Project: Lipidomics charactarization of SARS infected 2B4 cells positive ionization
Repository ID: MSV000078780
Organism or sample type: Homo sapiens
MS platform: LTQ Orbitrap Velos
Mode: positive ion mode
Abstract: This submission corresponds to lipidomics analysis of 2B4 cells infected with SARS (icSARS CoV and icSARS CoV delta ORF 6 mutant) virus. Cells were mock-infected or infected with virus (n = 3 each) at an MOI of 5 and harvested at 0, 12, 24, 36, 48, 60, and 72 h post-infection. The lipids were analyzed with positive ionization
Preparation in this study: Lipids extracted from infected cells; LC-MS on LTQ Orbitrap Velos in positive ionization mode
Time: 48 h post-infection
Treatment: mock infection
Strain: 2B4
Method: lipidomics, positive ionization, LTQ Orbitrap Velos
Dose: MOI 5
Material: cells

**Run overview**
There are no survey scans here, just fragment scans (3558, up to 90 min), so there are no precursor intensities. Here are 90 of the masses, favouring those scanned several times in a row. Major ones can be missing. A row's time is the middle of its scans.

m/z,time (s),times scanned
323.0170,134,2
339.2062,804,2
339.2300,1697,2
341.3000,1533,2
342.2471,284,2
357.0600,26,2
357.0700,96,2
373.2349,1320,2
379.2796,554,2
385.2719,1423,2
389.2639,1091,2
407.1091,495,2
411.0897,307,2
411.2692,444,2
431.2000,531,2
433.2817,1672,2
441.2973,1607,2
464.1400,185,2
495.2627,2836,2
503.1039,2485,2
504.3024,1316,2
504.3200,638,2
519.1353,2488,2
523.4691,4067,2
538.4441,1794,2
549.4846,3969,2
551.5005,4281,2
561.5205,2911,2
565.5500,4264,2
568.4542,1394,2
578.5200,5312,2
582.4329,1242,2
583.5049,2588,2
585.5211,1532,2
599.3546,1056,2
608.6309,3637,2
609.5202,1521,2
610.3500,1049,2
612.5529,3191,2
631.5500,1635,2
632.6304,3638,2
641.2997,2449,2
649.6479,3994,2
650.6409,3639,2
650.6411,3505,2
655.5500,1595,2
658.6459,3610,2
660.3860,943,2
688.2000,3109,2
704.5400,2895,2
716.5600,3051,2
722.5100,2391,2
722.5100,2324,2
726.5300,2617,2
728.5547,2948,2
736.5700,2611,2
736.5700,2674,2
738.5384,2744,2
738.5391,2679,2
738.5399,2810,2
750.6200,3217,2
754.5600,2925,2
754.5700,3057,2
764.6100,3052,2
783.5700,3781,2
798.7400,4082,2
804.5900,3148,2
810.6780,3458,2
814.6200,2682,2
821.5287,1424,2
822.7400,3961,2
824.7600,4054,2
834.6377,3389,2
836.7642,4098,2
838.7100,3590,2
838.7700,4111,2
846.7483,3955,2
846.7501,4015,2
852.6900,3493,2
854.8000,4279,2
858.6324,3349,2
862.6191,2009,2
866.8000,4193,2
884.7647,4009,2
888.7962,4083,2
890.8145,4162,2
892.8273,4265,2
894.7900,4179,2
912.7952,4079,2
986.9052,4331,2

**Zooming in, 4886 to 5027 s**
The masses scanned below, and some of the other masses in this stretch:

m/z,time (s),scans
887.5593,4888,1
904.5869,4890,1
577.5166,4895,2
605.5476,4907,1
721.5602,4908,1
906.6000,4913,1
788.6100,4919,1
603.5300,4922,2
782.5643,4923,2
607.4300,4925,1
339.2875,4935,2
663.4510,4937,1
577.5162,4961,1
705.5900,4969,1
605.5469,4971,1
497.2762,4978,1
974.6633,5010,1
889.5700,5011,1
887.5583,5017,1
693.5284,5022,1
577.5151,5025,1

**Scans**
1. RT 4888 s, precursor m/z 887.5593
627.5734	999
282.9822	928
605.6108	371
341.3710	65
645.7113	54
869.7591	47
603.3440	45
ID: Best ion formula, uncertain: C45H85NaO13P+. A better scan would help confirm this.

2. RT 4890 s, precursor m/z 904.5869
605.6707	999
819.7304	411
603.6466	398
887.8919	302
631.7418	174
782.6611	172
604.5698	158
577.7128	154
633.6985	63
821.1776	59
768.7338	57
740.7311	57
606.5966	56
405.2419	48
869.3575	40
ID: Best ion formula, uncertain: C47H87NO13P+. Much of the strong signal is not assigned to this ion.

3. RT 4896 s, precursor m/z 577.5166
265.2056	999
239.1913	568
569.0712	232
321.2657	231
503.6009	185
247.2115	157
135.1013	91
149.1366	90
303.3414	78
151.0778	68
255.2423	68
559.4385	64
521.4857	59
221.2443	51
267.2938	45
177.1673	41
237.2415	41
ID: Best ion formula, uncertain: C37H69O4+. Much of the strong signal is not assigned to this ion.

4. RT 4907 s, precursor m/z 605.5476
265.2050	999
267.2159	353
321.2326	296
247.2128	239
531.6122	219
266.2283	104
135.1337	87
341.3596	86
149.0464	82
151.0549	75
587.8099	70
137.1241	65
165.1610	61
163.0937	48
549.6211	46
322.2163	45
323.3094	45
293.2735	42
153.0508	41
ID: Best ion formula, uncertain: C39H73O4+. A better scan would help confirm this.

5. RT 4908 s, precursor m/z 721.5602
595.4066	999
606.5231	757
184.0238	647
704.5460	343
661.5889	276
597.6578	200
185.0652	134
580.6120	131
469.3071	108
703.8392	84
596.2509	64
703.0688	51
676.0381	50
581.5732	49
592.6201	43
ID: Best ion formula, uncertain: C42H78N2O5P+. A better scan would help confirm this.

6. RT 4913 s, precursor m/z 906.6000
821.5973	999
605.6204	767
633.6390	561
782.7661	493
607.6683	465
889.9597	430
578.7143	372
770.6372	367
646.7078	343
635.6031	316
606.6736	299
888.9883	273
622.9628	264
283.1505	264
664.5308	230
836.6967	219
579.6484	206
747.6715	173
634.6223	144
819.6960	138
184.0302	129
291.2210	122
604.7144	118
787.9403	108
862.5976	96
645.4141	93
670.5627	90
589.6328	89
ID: Best ion formula, uncertain: C47H89NO13P+. This ion alone may not settle the call.

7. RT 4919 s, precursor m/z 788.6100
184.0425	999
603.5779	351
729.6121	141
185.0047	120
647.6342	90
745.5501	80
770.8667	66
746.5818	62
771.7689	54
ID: Best ion formula, uncertain: C44H87NO8P+. A better scan would help confirm this.
Annotated peaks:
- 729.6121: C43H86O6P+ loss of CHNO2

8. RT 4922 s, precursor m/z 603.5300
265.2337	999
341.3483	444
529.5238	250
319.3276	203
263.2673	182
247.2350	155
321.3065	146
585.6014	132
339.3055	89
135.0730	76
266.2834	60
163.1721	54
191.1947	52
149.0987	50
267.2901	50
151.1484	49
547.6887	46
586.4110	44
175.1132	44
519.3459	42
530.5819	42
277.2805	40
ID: Ion formula C39H71O4+; adduct and structure open. A better scan would help confirm this. Much of the strong signal is not assigned to this ion.

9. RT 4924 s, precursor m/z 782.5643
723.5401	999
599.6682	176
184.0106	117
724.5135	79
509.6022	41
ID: Ion formula C42H82NNaO8P+; adduct and structure open. A better scan would help confirm this. Much of the strong signal is not assigned to this ion.

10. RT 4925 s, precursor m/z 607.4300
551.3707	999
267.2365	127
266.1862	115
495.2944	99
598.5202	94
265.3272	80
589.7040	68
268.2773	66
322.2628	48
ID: Best ion formula, uncertain: C32H64O8P+.

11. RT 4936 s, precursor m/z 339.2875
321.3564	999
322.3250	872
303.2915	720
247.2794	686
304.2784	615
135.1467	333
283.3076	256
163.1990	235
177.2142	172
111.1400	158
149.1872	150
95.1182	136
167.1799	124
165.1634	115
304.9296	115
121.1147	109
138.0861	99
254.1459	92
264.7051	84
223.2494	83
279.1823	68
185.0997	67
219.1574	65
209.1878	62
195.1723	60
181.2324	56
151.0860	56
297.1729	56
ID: Best ion formula, uncertain: C21H39O3+. A better scan would help confirm this. Much of the strong signal is not assigned to this ion.

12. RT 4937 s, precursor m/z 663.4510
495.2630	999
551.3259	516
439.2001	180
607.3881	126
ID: Likely Tris(2,4-di-tert-butylphenyl)phosphate, CC(C)(C)c1ccc(OP(=O)(Oc2ccc(C(C)(C)C)cc2C(C)(C)C)Oc2ccc(C(C)(C)C)cc2C(C)(C)C)c(C(C)(C)C)c1 or a close isomer (C42H63O4P, [M+H]+). Class: Organic phosphoric acids and derivatives.
Possible structures for C42H63O4P [M+H]+ (probability):
- Tris(2,4-di-tert-butylphenyl)phosphate, CC(C)(C)c1ccc(OP(=O)(Oc2ccc(C(C)(C)C)cc2C(C)(C)C)Oc2ccc(C(C)(C)C)cc2C(C)(C)C)c(C(C)(C)C)c1, p=43%
- tris(3,5-ditert-butylphenyl) phosphate, CC(C)(C)c1cc(OP(=O)(Oc2cc(C(C)(C)C)cc(C(C)(C)C)c2)Oc2cc(C(C)(C)C)cc(C(C)(C)C)c2)cc(C(C)(C)C)c1, p=4%
- other, p=53%
Annotated peaks:
- 607.3881: C38H56O4P+ loss of C4H8
- 551.3259: C34H48O4P+
- 495.2630: C30H40O4P+
- 439.2001: C26H32O4P+

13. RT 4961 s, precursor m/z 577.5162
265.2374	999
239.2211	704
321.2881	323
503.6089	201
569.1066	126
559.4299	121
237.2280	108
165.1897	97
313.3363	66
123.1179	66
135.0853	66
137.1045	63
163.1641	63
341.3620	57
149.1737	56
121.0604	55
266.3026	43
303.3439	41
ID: Ion formula C37H69O4+; adduct and structure open. A better scan would help confirm this. Much of the strong signal is not assigned to this ion.

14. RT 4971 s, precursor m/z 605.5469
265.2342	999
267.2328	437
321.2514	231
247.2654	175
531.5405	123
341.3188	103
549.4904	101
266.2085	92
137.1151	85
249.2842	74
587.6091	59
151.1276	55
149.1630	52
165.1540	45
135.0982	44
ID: Best ion formula, uncertain: C39H73O4+. A better scan would help confirm this.

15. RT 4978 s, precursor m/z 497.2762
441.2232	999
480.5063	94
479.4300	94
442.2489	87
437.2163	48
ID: Ion formula C28H43NaO4P+; adduct and structure open. This ion alone may not settle the call. Much of the strong signal is not assigned to this ion.

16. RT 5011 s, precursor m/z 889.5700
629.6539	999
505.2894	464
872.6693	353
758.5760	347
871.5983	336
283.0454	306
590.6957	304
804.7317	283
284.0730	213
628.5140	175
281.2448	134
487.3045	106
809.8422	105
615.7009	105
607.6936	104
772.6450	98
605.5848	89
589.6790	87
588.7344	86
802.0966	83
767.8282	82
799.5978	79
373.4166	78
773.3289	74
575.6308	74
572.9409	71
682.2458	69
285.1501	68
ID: Best ion formula, uncertain: C47H84O13P+. The selected precursor is its M+2 isotope peak.

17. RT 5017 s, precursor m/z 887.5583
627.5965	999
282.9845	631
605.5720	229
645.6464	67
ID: Tentatively the lipid PI 38:4 (C47H83O13P, [M+H]+). A better scan would help confirm this.
Annotated peaks:
- 282.9845: C7H8O10P+

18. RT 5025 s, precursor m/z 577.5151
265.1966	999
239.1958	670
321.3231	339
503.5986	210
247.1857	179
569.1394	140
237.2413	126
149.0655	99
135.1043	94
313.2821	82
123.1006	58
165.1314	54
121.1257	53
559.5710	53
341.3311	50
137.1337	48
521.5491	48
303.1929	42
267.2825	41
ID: Best ion formula, uncertain: C37H69O4+. A better scan would help confirm this.

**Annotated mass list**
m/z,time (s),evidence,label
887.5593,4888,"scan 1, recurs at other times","tentatively C45H85NaO13P+ (perhaps background, or a peak's tail)"
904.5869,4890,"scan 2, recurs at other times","tentatively C47H87NO13P+ (the spectrum may be mixed) (perhaps background, or a peak's tail)"
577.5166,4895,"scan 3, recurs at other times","tentatively C37H69O4+ (the spectrum may be mixed) (perhaps background, or a peak's tail)"
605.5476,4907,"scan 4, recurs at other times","tentatively C39H73O4+ (perhaps background, or a peak's tail)"
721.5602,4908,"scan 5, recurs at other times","tentatively C42H78N2O5P+ (perhaps background, or a peak's tail)"
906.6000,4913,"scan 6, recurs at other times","tentatively C47H89NO13P+ (perhaps background, or a peak's tail)"
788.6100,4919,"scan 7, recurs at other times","tentatively C44H87NO8P+ (perhaps background, or a peak's tail)"
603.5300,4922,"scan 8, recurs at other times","probably C39H71O4+ (the spectrum may be mixed) (perhaps background, or a peak's tail)"
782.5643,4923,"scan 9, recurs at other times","probably C42H82NNaO8P+ (the spectrum may be mixed) (perhaps background, or a peak's tail)"
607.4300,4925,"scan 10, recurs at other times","tentatively C32H64O8P+ (perhaps background, or a peak's tail)"
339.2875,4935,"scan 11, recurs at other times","tentatively C21H39O3+ (the spectrum may be mixed) (perhaps background, or a peak's tail)"
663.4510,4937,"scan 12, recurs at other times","likely Tris(2,4-di-tert-butylphenyl)phosphate or an isomer, C42H63O4P [M+H]+, usually a lab contaminant (perhaps background, or a peak's tail)"
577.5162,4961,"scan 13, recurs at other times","probably C37H69O4+ (the spectrum may be mixed) (perhaps background, or a peak's tail)"
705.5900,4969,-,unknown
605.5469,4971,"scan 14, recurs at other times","tentatively C39H73O4+ (perhaps background, or a peak's tail)"
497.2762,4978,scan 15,probably C28H43NaO4P+ (the spectrum may be mixed)
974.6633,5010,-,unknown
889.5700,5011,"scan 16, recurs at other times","perhaps an isotope peak of C47H84O13P+ (perhaps background, or a peak's tail)"
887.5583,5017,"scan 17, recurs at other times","tentatively PI 38:4, C47H83O13P [M+H]+ (perhaps background, or a peak's tail)"
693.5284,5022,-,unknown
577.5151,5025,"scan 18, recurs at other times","tentatively C37H69O4+ (perhaps background, or a peak's tail)"